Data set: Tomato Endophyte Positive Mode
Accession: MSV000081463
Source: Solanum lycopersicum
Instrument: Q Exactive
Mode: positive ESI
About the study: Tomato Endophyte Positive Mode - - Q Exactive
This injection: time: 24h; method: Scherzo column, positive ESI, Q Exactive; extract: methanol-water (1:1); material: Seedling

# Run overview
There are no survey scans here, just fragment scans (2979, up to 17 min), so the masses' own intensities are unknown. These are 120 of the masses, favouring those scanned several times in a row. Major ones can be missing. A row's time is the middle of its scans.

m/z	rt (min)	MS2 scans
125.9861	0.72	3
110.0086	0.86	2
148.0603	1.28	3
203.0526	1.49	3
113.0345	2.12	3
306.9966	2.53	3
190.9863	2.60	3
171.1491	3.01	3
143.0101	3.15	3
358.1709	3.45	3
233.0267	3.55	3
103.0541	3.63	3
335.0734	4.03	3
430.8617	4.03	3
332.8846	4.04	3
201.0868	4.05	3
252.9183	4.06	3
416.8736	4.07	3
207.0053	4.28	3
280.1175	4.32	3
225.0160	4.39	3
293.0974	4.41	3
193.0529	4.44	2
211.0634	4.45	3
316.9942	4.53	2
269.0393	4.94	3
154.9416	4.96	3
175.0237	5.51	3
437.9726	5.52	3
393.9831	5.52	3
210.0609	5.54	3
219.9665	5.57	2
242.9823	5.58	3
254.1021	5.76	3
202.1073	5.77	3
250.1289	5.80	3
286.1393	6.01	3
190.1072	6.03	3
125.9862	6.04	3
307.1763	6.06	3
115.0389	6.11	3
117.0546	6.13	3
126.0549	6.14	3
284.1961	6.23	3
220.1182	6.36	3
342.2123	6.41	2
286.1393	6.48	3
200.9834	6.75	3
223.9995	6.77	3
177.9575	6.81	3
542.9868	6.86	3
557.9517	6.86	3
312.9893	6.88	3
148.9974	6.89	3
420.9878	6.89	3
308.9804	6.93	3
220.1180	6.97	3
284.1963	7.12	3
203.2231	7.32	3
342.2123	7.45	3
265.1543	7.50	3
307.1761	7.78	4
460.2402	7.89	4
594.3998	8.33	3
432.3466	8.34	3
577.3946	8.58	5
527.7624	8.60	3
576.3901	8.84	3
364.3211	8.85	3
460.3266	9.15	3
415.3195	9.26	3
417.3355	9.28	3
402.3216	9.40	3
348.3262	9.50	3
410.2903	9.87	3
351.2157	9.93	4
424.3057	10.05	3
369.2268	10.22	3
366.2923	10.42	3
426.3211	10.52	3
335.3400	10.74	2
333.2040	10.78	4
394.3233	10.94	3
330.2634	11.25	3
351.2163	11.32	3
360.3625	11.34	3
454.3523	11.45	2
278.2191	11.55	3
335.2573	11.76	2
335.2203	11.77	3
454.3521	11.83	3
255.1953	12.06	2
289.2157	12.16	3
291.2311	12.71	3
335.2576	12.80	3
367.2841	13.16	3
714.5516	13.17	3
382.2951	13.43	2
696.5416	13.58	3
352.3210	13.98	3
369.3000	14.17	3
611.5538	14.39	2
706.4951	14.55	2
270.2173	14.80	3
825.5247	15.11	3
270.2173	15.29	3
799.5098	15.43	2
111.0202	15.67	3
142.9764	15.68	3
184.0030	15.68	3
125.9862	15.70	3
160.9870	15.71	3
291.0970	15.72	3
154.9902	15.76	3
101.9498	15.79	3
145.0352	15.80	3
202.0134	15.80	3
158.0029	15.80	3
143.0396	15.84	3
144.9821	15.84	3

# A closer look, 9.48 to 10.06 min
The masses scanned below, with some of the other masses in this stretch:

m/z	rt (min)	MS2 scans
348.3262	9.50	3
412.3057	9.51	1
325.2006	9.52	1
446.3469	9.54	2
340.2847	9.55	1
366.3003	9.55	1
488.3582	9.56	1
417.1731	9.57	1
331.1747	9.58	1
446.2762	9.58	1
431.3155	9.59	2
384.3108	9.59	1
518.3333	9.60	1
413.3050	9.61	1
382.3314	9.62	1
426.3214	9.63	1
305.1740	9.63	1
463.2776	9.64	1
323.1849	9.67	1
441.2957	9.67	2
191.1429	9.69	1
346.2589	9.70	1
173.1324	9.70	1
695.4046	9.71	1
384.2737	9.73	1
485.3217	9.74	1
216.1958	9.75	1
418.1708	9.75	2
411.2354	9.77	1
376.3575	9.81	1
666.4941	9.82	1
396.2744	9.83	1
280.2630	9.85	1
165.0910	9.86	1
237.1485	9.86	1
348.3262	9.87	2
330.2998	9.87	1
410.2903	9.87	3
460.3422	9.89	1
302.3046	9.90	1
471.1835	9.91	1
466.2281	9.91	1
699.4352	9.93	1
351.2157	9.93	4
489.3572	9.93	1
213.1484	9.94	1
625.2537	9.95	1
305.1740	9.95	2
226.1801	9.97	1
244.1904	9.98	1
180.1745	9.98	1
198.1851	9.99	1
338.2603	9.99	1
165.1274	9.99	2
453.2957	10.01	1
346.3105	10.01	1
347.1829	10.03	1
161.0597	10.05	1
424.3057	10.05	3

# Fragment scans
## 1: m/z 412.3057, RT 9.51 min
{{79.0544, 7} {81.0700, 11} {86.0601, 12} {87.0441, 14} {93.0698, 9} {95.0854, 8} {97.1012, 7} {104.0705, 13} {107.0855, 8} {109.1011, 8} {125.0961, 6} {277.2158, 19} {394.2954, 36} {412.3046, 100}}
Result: Composition C23H42NO5+; not identified further. Confidence 0.99.
Fragment ions:
- m/z 79.0544 C6H7+
- m/z 81.0700 C6H9+
- m/z 86.0601 C4H8NO+
- m/z 87.0441 C4H7O2+
- m/z 93.0698 C7H9+
- m/z 95.0854 C7H11+
- m/z 97.1012 C7H13+
- m/z 104.0705 C4H10NO2+
- m/z 107.0855 C8H11+
- m/z 109.1011 C8H13+
- m/z 125.0961 C8H13O+
- m/z 277.2158 C18H29O2+
- m/z 394.2954 C23H40NO4+ (loss of H2O)
- m/z 412.3046 C23H42NO5+ (precursor)

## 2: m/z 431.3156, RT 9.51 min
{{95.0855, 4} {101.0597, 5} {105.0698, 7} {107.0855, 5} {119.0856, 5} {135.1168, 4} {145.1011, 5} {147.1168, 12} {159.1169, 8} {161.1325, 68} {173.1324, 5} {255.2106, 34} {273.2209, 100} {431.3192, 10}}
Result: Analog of Tigogenin (CC1CCC2(OC1)OC1CC3C4CCC5CC(O)CCC5(C)C4CCC3(C)C1C2C); mass difference +13.9793, +O -H2. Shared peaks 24, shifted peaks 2. Ion C27H43O4+, neutral C27H42O4. Suggests CH2 oxidized to a carbonyl. Treat the relationship as a lead only.
Fragment ions:
- m/z 95.0855 C7H11+
- m/z 105.0698 C8H9+
- m/z 107.0855 C8H11+
- m/z 119.0856 C9H11+
- m/z 135.1168 C10H15+
- m/z 145.1011 C11H13+
- m/z 147.1168 C11H15+
- m/z 159.1169 C12H15+
- m/z 161.1325 C12H17+
- m/z 173.1324 C13H17+
- m/z 255.2106 C19H27+
- m/z 273.2209 C19H29O+
- m/z 431.3192 C27H43O4+ (precursor)

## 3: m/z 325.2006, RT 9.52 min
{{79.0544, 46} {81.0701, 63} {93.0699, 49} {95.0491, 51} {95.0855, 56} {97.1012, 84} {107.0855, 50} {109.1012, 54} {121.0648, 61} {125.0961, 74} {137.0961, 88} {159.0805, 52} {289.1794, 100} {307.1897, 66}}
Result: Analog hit: FA 18:2;O3 | [M+H-2H2O]+ | delta +31.9898 | +O2. (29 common, 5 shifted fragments) Ion formula C18H29O5+. Treat the relationship as a lead only.
Fragment ions:
- m/z 79.0544 C6H7+
- m/z 81.0701 C6H9+
- m/z 93.0699 C7H9+
- m/z 95.0491 C6H7O+
- m/z 95.0855 C7H11+
- m/z 97.1012 C7H13+
- m/z 107.0855 C8H11+
- m/z 109.1012 C8H13+
- m/z 121.0648 C8H9O+
- m/z 125.0961 C8H13O+
- m/z 137.0961 C9H13O+
- m/z 289.1794 C18H25O3+ (loss of 2 H2O)
- m/z 307.1897 C18H27O4+ (loss of H2O)

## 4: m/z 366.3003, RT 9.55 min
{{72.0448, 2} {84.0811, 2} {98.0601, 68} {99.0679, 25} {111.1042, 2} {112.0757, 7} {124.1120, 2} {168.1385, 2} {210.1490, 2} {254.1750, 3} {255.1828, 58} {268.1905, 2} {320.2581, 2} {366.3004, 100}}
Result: Best ion formula, uncertain: C22H40NO3+. Confidence 0.78.
Fragment ions:
- m/z 98.0601 C5H8NO+
- m/z 112.0757 C6H10NO+
- m/z 366.3004 C22H40NO3+ (precursor)

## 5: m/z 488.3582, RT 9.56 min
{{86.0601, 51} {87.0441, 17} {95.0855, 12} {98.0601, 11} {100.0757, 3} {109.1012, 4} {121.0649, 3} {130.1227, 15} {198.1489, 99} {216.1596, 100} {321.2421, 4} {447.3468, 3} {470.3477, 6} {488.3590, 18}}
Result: Best ion formula, uncertain: C26H50NO7+. Confidence 0.74.
Fragment ions:
- m/z 86.0601 C4H8NO+
- m/z 87.0441 C4H7O2+
- m/z 95.0855 C7H11+
- m/z 98.0601 C5H8NO+
- m/z 130.1227 C7H16NO+
- m/z 198.1489 C11H20NO2+
- m/z 216.1596 C11H22NO3+
- m/z 470.3477 C26H48NO6+ (loss of H2O)
- m/z 488.3590 C26H50NO7+ (precursor)

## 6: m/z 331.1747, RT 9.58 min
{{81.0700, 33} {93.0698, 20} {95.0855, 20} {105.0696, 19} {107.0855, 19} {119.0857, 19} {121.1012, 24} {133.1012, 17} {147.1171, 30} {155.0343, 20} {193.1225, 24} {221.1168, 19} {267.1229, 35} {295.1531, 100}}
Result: Ion C16H27O7+, likely [M+H]+ of C16H26O7; structure open. Confidence 0.94.
Fragment ions:
- m/z 81.0700 C6H9+
- m/z 93.0698 C7H9+
- m/z 95.0855 C7H11+
- m/z 105.0696 C8H9+
- m/z 107.0855 C8H11+
- m/z 119.0857 C9H11+
- m/z 121.1012 C9H13+
- m/z 133.1012 C10H13+
- m/z 147.1171 C11H15+
- m/z 155.0343 C7H7O4+
- m/z 193.1225 C12H17O2+
- m/z 221.1168 C13H17O3+
- m/z 267.1229 C14H19O5+
- m/z 295.1531 C16H23O5+ (loss of 2 H2O)

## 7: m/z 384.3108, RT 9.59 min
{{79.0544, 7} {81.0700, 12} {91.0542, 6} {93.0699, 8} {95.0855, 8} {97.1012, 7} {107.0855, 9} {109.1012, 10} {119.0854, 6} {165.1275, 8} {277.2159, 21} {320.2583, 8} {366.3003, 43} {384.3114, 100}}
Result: Best ion formula, uncertain: C22H42NO4+. Confidence 0.50.
Fragment ions:
- m/z 79.0544 C6H7+
- m/z 81.0700 C6H9+
- m/z 91.0542 C7H7+
- m/z 93.0699 C7H9+
- m/z 95.0855 C7H11+
- m/z 97.1012 C7H13+
- m/z 107.0855 C8H11+
- m/z 109.1012 C8H13+
- m/z 119.0854 C9H11+
- m/z 165.1275 C11H17O+
- m/z 320.2583 C20H34NO2+
- m/z 366.3003 C22H40NO3+ (loss of H2O)
- m/z 384.3114 C22H42NO4+ (precursor)

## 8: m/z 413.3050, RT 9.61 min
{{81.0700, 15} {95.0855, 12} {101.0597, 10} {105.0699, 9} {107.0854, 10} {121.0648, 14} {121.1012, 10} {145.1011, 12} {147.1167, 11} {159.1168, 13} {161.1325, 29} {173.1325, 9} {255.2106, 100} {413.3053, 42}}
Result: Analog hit: Tigogenin | CC1CCC2(OC1)OC1CC3C4CCC5CC(O)CCC5(C)C4CCC3(C)C1C2C | [M+H-H2O]+ | delta +13.9793 | +O -H2. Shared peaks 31, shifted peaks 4. Ion formula C27H41O3+. The formula is firmer than the structure.
Fragment ions:
- m/z 81.0700 C6H9+
- m/z 95.0855 C7H11+
- m/z 105.0699 C8H9+
- m/z 107.0854 C8H11+
- m/z 121.0648 C8H9O+
- m/z 121.1012 C9H13+
- m/z 145.1011 C11H13+
- m/z 147.1167 C11H15+
- m/z 159.1168 C12H15+
- m/z 161.1325 C12H17+
- m/z 173.1325 C13H17+
- m/z 255.2106 C19H27+
- m/z 413.3053 C27H41O3+ (precursor)

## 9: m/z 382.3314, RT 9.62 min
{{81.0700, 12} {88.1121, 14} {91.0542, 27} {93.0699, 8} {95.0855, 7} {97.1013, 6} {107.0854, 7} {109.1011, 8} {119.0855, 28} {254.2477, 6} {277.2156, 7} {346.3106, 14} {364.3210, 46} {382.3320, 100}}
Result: Ion C23H44NO3+, likely [M+H]+ of C23H43NO3; structure open. Confidence 0.82.
Fragment ions:
- m/z 81.0700 C6H9+
- m/z 88.1121 C5H14N+
- m/z 91.0542 C7H7+
- m/z 93.0699 C7H9+
- m/z 95.0855 C7H11+
- m/z 97.1013 C7H13+
- m/z 107.0854 C8H11+
- m/z 109.1011 C8H13+
- m/z 119.0855 C9H11+
- m/z 254.2477 C16H32NO+
- m/z 346.3106 C23H40NO+ (loss of 2 H2O)
- m/z 364.3210 C23H42NO2+ (loss of H2O)
- m/z 382.3320 C23H44NO3+ (precursor)

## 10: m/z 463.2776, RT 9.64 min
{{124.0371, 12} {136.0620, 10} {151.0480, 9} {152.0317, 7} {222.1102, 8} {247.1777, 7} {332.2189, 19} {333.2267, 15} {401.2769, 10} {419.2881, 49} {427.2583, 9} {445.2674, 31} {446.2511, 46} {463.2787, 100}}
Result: Ion C23H40N2NaO6+, likely [M+Na]+ of C23H40N2O6; structure open. Confidence 0.96.
Fragment ions:
- m/z 124.0371 C4H7NNaO2+
- m/z 151.0480 C5H8N2NaO2+
- m/z 152.0317 C5H7NNaO3+
- m/z 222.1102 C10H17NNaO3+
- m/z 247.1777 C13H24N2NaO+
- m/z 332.2189 C18H31NNaO3+
- m/z 333.2267 C17H33O6+
- m/z 401.2769 C22H38N2NaO3+ (loss of CH2O3)
- m/z 419.2881 C22H40N2NaO4+ (loss of CO2)
- m/z 445.2674 C23H38N2NaO5+ (loss of H2O)
- m/z 446.2511 C23H37NNaO6+ (loss of NH3)
- m/z 463.2787 C23H40N2NaO6+ (precursor)

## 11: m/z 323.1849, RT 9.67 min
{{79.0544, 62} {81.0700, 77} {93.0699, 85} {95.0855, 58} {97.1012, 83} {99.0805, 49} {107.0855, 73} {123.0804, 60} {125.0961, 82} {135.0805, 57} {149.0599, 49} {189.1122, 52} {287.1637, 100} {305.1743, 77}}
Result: Composition C18H27O5+; not identified further. Confidence 1.00.
Fragment ions:
- m/z 79.0544 C6H7+
- m/z 81.0700 C6H9+
- m/z 93.0699 C7H9+
- m/z 95.0855 C7H11+
- m/z 97.1012 C7H13+
- m/z 99.0805 C6H11O+
- m/z 107.0855 C8H11+
- m/z 123.0804 C8H11O+
- m/z 125.0961 C8H13O+
- m/z 135.0805 C9H11O+
- m/z 149.0599 C9H9O2+
- m/z 189.1122 C9H17O4+
- m/z 287.1637 C18H23O3+ (loss of 2 H2O)
- m/z 305.1743 C18H25O4+ (loss of H2O)

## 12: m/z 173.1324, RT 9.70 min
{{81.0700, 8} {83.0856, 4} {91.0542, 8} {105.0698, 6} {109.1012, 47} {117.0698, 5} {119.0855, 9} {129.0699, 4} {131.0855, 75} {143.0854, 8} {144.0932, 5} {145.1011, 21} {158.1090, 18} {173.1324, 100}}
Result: Composition C13H17+; not identified further. Confidence 0.99.
Fragment ions:
- m/z 81.0700 C6H9+ (loss of C7H8)
- m/z 83.0856 C6H11+ (loss of C7H6)
- m/z 91.0542 C7H7+ (loss of C6H10)
- m/z 105.0698 C8H9+ (loss of C5H8)
- m/z 109.1012 C8H13+ (loss of C5H4)
- m/z 117.0698 C9H9+ (loss of C4H8)
- m/z 119.0855 C9H11+ (loss of C4H6)
- m/z 129.0699 C10H9+ (loss of C3H8)
- m/z 131.0855 C10H11+ (loss of C3H6)
- m/z 143.0854 C11H11+ (loss of C2H6)
- m/z 145.1011 C11H13+ (loss of C2H4)
- m/z 158.1090 C12H14+•
- m/z 173.1324 C13H17+ (precursor)

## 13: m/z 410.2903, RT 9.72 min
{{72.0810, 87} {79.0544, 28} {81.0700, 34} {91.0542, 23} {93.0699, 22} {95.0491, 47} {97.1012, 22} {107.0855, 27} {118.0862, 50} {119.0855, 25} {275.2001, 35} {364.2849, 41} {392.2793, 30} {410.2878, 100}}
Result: Ion C23H40NO5+, likely [M+H]+ of C23H39NO5; structure open. Confidence 0.77.
Fragment ions:
- m/z 72.0810 C4H10N+
- m/z 79.0544 C6H7+
- m/z 81.0700 C6H9+
- m/z 91.0542 C7H7+
- m/z 93.0699 C7H9+
- m/z 95.0491 C6H7O+
- m/z 97.1012 C7H13+
- m/z 107.0855 C8H11+
- m/z 118.0862 C5H12NO2+
- m/z 119.0855 C9H11+
- m/z 275.2001 C18H27O2+
- m/z 364.2849 C22H38NO3+ (loss of CH2O2)
- m/z 392.2793 C23H38NO4+ (loss of H2O)
- m/z 410.2878 C23H40NO5+ (precursor)

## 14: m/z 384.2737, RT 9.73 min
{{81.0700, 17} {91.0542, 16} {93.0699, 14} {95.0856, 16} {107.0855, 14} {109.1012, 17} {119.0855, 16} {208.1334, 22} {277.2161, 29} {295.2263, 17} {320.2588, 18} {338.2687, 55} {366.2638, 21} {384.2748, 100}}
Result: Ion C21H38NO5+, likely [M+H]+ of C21H37NO5; structure open. Confidence 0.81.
Possible structures for C21H37NO5 [M+H]+ (probability):
- 0.18 CCCCCCCCC(=O)C(=O)CCCCCCCC(=O)NC(C)C(=O)O (in silico)
- 0.82 something else
Fragment ions:
- m/z 81.0700 C6H9+
- m/z 91.0542 C7H7+
- m/z 93.0699 C7H9+
- m/z 95.0856 C7H11+
- m/z 107.0855 C8H11+
- m/z 109.1012 C8H13+
- m/z 119.0855 C9H11+
- m/z 208.1334 C12H18NO2+
- m/z 277.2161 C18H29O2+
- m/z 295.2263 C18H31O3+ (loss of C3H7NO2)
- m/z 320.2588 C20H34NO2+ (loss of CH2O2 + H2O)
- m/z 338.2687 C20H36NO3+ (loss of CH2O2)
- m/z 366.2638 C21H36NO4+ (loss of H2O)
- m/z 384.2748 C21H38NO5+ (precursor)

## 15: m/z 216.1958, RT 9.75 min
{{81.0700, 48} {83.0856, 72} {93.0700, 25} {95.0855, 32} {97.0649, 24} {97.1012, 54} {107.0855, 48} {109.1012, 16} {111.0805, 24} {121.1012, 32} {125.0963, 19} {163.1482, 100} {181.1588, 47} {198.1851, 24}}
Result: Composition C12H26NO2+; not identified further. Confidence 1.00.
Fragment ions:
- m/z 81.0700 C6H9+
- m/z 83.0856 C6H11+
- m/z 93.0700 C7H9+
- m/z 95.0855 C7H11+
- m/z 97.0649 C6H9O+
- m/z 97.1012 C7H13+
- m/z 107.0855 C8H11+
- m/z 109.1012 C8H13+
- m/z 111.0805 C7H11O+
- m/z 121.1012 C9H13+
- m/z 163.1482 C12H19+ (loss of 2 H2O + NH3)
- m/z 181.1588 C12H21O+ (loss of H2O + NH3)
- m/z 198.1851 C12H24NO+ (loss of H2O)

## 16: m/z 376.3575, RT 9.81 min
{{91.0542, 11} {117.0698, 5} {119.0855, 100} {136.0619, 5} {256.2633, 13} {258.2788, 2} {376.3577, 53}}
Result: Ion C25H46NO+, likely [M]+ of C25H46NO; structure open. Confidence 0.76. Likely class: Benzene and substituted derivatives.
Possible structures for C25H46NO [M]+ (probability):
- 0.15 CCc1ccc(C[N+](C)(C)CCCCCCCCCCCCCCO)cc1 (in silico)
- 0.85 something else
Fragment ions:
- m/z 91.0542 C7H7+
- m/z 117.0698 C9H9+
- m/z 119.0855 C9H11+
- m/z 256.2633 C16H34NO+
- m/z 376.3577 C25H46NO+ (precursor)

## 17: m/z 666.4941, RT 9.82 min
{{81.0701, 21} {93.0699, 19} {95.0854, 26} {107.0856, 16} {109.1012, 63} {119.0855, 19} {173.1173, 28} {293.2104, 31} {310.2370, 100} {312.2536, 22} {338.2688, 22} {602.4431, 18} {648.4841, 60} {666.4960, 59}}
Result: Best ion formula, uncertain: C38H68NO8+. Confidence 0.89.
Fragment ions:
- m/z 81.0701 C6H9+
- m/z 93.0699 C7H9+
- m/z 95.0854 C7H11+
- m/z 107.0856 C8H11+
- m/z 109.1012 C8H13+
- m/z 119.0855 C9H11+
- m/z 173.1173 C9H17O3+
- m/z 293.2104 C18H29O3+
- m/z 310.2370 C18H32NO3+
- m/z 312.2536 C18H34NO3+
- m/z 338.2688 C20H36NO3+
- m/z 602.4431 C36H60NO6+
- m/z 648.4841 C38H66NO7+ (loss of H2O)
- m/z 666.4960 C38H68NO8+ (precursor)

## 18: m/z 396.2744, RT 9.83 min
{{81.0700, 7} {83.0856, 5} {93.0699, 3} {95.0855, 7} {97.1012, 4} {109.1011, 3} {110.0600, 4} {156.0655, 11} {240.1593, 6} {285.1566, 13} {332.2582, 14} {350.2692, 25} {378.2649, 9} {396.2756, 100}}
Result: Composition C22H38NO5+; not identified further. Confidence 0.99.
Fragment ions:
- m/z 81.0700 C6H9+
- m/z 83.0856 C6H11+
- m/z 93.0699 C7H9+
- m/z 95.0855 C7H11+
- m/z 97.1012 C7H13+
- m/z 109.1011 C8H13+
- m/z 110.0600 C6H8NO+
- m/z 156.0655 C7H10NO3+
- m/z 240.1593 C13H22NO3+
- m/z 285.1566 C14H23NO5+•
- m/z 332.2582 C21H34NO2+ (loss of CH2O2 + H2O)
- m/z 350.2692 C21H36NO3+ (loss of CH2O2)
- m/z 378.2649 C22H36NO4+ (loss of H2O)
- m/z 396.2756 C22H38NO5+ (precursor)

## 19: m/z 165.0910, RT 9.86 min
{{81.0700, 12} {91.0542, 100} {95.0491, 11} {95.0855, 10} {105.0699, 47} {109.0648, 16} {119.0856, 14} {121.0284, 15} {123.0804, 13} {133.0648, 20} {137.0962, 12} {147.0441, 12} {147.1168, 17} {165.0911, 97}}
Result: Composition C10H13O2+; not identified further. Confidence 1.00.
Fragment ions:
- m/z 81.0700 C6H9+ (loss of C4H4O2)
- m/z 91.0542 C7H7+ (loss of C3H6O2)
- m/z 95.0491 C6H7O+ (loss of C4H6O)
- m/z 95.0855 C7H11+ (loss of C3H2O2)
- m/z 105.0699 C8H9+ (loss of C2H4O2)
- m/z 109.0648 C7H9O+ (loss of C3H4O)
- m/z 119.0856 C9H11+ (loss of CH2O2)
- m/z 121.0284 C7H5O2+ (loss of C3H8)
- m/z 123.0804 C8H11O+ (loss of C2H2O)
- m/z 133.0648 C9H9O+ (loss of CH4O)
- m/z 137.0962 C9H13O+ (loss of CO)
- m/z 165.0911 C10H13O2+ (precursor)

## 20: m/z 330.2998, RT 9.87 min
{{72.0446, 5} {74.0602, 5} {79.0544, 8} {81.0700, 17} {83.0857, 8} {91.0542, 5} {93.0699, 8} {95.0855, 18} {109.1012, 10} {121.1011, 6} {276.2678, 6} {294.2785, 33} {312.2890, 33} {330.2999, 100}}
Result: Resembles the [M+H]+ spectrum of SPB 17:1;O2 (m/z 286.2741); the precursor differs by +C2H4O. 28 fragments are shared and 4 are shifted. That gives C19H39NO3 ([M+H]+). Treat the relationship as a lead only.
Fragment ions:
- m/z 72.0446 C3H6NO+
- m/z 74.0602 C3H8NO+
- m/z 79.0544 C6H7+
- m/z 81.0700 C6H9+
- m/z 83.0857 C6H11+
- m/z 91.0542 C7H7+
- m/z 93.0699 C7H9+
- m/z 95.0855 C7H11+
- m/z 109.1012 C8H13+
- m/z 121.1011 C9H13+
- m/z 294.2785 C19H36NO+ (loss of 2 H2O)
- m/z 312.2890 C19H38NO2+ (loss of H2O)
- m/z 330.2999 C19H40NO3+ (precursor)

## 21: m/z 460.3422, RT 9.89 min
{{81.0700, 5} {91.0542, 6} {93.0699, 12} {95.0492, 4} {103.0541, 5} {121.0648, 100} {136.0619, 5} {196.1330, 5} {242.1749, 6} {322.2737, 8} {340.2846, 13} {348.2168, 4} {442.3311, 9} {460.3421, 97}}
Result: Composition C28H46NO4+; not identified further. Confidence 0.92.
Fragment ions:
- m/z 81.0700 C6H9+
- m/z 91.0542 C7H7+
- m/z 93.0699 C7H9+
- m/z 95.0492 C6H7O+
- m/z 103.0541 C8H7+
- m/z 121.0648 C8H9O+
- m/z 196.1330 C11H18NO2+
- m/z 242.1749 C13H24NO3+
- m/z 322.2737 C20H36NO2+
- m/z 340.2846 C20H38NO3+
- m/z 442.3311 C28H44NO3+ (loss of H2O)
- m/z 460.3421 C28H46NO4+ (precursor)

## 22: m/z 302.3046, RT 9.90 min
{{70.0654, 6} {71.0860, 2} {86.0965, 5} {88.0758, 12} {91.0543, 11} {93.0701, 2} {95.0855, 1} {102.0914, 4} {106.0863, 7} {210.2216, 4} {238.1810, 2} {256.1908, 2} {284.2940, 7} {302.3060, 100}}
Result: Composition C18H40NO2+; not identified further. Confidence 1.00.
Fragment ions:
- m/z 71.0860 C5H11+
- m/z 93.0701 C7H9+
- m/z 95.0855 C7H11+
- m/z 284.2940 C18H38NO+ (loss of H2O)
- m/z 302.3060 C18H40NO2+ (precursor)

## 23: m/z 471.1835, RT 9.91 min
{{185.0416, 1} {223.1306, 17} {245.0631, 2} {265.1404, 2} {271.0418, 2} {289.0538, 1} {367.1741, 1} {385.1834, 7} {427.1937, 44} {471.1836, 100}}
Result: Ion C20H32NaO11+, likely [M+Na]+ of C20H32O11; structure open. Confidence 0.98.
Fragment ions:
- m/z 223.1306 C11H20NaO3+
- m/z 245.0631 C8H14NaO7+
- m/z 265.1404 C13H22NaO4+
- m/z 271.0418 C9H12NaO8+
- m/z 385.1834 C17H30NaO8+ (loss of C3H2O3)
- m/z 427.1937 C19H32NaO9+ (loss of CO2)
- m/z 471.1836 C20H32NaO11+ (precursor)

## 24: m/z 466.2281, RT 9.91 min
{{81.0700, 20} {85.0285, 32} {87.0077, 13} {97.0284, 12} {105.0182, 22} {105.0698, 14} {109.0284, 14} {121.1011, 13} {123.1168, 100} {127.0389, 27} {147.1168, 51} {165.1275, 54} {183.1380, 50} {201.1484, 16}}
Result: Comes out with scan 23, and the two masses fit one molecule, C20H32O11, as [M+Na]+ there and [M+NH4]+ here. The ion is then C20H36NO11+.
Fragment ions:
- m/z 81.0700 C6H9+
- m/z 85.0285 C4H5O2+
- m/z 87.0077 C3H3O3+
- m/z 97.0284 C5H5O2+
- m/z 105.0182 C3H5O4+
- m/z 105.0698 C8H9+
- m/z 109.0284 C6H5O2+
- m/z 121.1011 C9H13+
- m/z 123.1168 C9H15+
- m/z 127.0389 C6H7O3+
- m/z 147.1168 C11H15+
- m/z 165.1275 C11H17O+
- m/z 183.1380 C11H19O2+
- m/z 201.1484 C11H21O3+

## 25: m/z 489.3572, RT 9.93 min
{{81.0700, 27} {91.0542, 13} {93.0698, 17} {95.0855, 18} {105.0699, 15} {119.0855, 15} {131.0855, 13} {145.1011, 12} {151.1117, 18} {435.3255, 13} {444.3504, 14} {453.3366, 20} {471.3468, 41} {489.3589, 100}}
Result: Composition C30H49O5+; not identified further. Confidence 0.99.
Fragment ions:
- m/z 81.0700 C6H9+
- m/z 91.0542 C7H7+
- m/z 93.0698 C7H9+
- m/z 95.0855 C7H11+
- m/z 105.0699 C8H9+
- m/z 119.0855 C9H11+
- m/z 131.0855 C10H11+
- m/z 145.1011 C11H13+
- m/z 151.1117 C10H15O+
- m/z 435.3255 C30H43O2+ (loss of 3 H2O)
- m/z 453.3366 C30H45O3+ (loss of 2 H2O)
- m/z 471.3468 C30H47O4+ (loss of H2O)
- m/z 489.3589 C30H49O5+ (precursor)

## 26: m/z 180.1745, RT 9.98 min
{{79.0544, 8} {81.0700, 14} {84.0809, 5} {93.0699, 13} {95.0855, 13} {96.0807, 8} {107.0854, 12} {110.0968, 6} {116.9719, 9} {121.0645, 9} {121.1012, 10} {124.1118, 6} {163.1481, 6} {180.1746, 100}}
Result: Composition C12H22N+; not identified further. Possibly formed in the source. Confidence 1.00.
Fragment ions:
- m/z 79.0544 C6H7+
- m/z 81.0700 C6H9+ (loss of C6H13N)
- m/z 84.0809 C5H10N+ (loss of C7H12)
- m/z 93.0699 C7H9+ (loss of C5H13N)
- m/z 95.0855 C7H11+ (loss of C5H11N)
- m/z 96.0807 C6H10N+ (loss of C6H12)
- m/z 107.0854 C8H11+ (loss of C4H11N)
- m/z 110.0968 C7H12N+ (loss of C5H10)
- m/z 121.1012 C9H13+ (loss of C3H9N)
- m/z 124.1118 C8H14N+ (loss of C4H8)
- m/z 163.1481 C12H19+ (loss of NH3)
- m/z 180.1746 C12H22N+ (precursor)

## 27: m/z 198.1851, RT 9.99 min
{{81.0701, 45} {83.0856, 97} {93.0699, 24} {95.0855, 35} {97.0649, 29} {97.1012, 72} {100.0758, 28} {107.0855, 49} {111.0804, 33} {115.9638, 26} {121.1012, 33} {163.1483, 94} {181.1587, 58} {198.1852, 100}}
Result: Composition C12H24NO+; not identified further. Confidence 1.00.
Fragment ions:
- m/z 81.0701 C6H9+
- m/z 83.0856 C6H11+
- m/z 93.0699 C7H9+
- m/z 95.0855 C7H11+
- m/z 97.0649 C6H9O+
- m/z 97.1012 C7H13+
- m/z 100.0758 C5H10NO+ (loss of C7H14)
- m/z 107.0855 C8H11+
- m/z 111.0804 C7H11O+ (loss of C5H13N)
- m/z 121.1012 C9H13+
- m/z 163.1483 C12H19+ (loss of H2O + NH3)
- m/z 181.1587 C12H21O+ (loss of NH3)
- m/z 198.1852 C12H24NO+ (precursor)

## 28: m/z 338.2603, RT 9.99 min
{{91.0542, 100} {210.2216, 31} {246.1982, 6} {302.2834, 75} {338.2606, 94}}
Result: Composition C21H37ClN+; not identified further. Confidence 1.00. Likely class: Benzene and substituted derivatives.
Fragment ions:
- m/z 91.0542 C7H7+
- m/z 210.2216 C14H28N+
- m/z 246.1982 C14H29ClN+ (loss of C7H8)
- m/z 302.2834 C21H36N+ (loss of HCl)
- m/z 338.2606 C21H37ClN+ (precursor)

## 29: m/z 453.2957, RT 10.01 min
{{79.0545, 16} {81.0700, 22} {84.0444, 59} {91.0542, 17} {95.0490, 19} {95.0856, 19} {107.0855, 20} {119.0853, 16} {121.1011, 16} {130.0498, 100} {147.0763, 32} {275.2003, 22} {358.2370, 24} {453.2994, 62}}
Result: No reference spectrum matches. No formula scored well. By mass alone: 147.0763 C5H11N2O3+, 130.0498 C5H8NO3+, 121.1011 C9H13+, 119.0853 C9H11+, 107.0855 C8H11+, 95.0856 C7H11+, 91.0542 C7H7+, 84.0444 C4H6NO+, 81.0700 C6H9+, 79.0545 C6H7+.

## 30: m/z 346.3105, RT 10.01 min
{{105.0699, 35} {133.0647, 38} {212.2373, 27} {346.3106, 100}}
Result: Ion C23H40NO+, likely [M]+ of C23H40NO; structure open. Confidence 0.78.
Possible structures for C23H40NO [M]+ (probability):
- 0.18 CCCCCCCCCCCC[N+](C)(C)Cc1ccc(C(C)=O)cc1 (in silico)
- 0.82 something else
Fragment ions:
- m/z 105.0699 C8H9+
- m/z 133.0647 C9H9O+
- m/z 212.2373 C14H30N+
- m/z 346.3106 C23H40NO+ (precursor)

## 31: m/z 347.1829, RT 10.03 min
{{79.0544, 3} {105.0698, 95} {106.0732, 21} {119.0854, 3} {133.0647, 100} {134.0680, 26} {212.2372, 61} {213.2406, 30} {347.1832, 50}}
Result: Composition C18H28NaO5+; not identified further. Another ion of the same compound would help confirm this. Confidence 0.97.
Fragment ions:
- m/z 105.0698 C8H9+
- m/z 133.0647 C9H9O+
- m/z 347.1832 C18H28NaO5+ (precursor)

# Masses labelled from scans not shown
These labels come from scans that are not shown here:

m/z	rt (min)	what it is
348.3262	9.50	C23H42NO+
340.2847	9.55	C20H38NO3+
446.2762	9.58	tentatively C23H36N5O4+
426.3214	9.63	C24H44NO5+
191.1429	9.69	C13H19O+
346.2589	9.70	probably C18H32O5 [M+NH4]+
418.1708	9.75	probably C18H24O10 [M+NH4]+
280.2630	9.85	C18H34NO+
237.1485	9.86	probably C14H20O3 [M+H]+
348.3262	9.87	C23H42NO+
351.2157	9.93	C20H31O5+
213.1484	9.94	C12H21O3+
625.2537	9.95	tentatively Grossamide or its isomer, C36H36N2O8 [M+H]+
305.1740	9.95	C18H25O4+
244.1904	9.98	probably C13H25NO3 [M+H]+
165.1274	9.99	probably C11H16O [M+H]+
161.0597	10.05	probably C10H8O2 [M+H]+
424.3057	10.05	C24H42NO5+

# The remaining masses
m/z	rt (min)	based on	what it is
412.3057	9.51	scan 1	C23H42NO5+
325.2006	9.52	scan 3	C18H29O5+
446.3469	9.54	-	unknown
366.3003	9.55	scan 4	tentatively C22H40NO3+
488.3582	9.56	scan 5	tentatively C26H50NO7+
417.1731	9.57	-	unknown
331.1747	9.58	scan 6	probably C16H26O7 [M+H]+
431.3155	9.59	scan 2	C27H43O4+
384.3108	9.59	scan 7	tentatively C22H42NO4+
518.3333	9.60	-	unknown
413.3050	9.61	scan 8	C27H41O3+
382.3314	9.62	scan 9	probably C23H43NO3 [M+H]+
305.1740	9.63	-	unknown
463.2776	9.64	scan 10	probably C23H40N2O6 [M+Na]+
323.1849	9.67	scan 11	C18H27O5+
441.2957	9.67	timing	probably [M+H]+ of the molecule that gives 463.2776 (C23H40N2O6)
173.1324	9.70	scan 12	C13H17+
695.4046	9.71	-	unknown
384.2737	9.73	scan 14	probably C21H37NO5 [M+H]+
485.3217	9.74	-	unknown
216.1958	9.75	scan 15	C12H26NO2+
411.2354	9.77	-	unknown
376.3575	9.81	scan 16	probably C25H46NO [M]+
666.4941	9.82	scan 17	tentatively C38H68NO8+
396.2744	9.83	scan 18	C22H38NO5+
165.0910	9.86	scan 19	C10H13O2+
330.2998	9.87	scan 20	probably C19H39NO3 [M+H]+
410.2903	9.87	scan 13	probably C23H39NO5 [M+H]+
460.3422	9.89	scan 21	C28H46NO4+
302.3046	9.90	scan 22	C18H40NO2+
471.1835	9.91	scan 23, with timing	probably [M+Na]+ of the molecule that gives 466.2281 (C20H32O11)
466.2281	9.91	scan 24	probably C20H32O11 [M+NH4]+
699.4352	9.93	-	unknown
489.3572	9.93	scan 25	C30H49O5+
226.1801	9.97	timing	probably [M+H-H2O]+ of the molecule that gives 244.1904 (C13H25NO3)
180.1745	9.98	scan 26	C12H22N+
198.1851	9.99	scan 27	C12H24NO+
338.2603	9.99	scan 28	C21H37ClN+
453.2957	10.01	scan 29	unknown
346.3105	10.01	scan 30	probably C23H40NO [M]+
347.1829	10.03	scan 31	probably C18H28NaO5+

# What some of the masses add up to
- At 9.64 min, 2 masses probably come from one molecule, C23H40N2O6: 463.2776 [M+Na]+ and 441.2957 [M+H]+.
- At 9.91 min, 2 masses probably come from one molecule, C20H32O11: 466.2281 [M+NH4]+ and 471.1835 [M+Na]+.
- At 9.98 min, 2 masses probably come from one molecule, C13H25NO3: 244.1904 [M+H]+ and 226.1801 [M+H-H2O]+.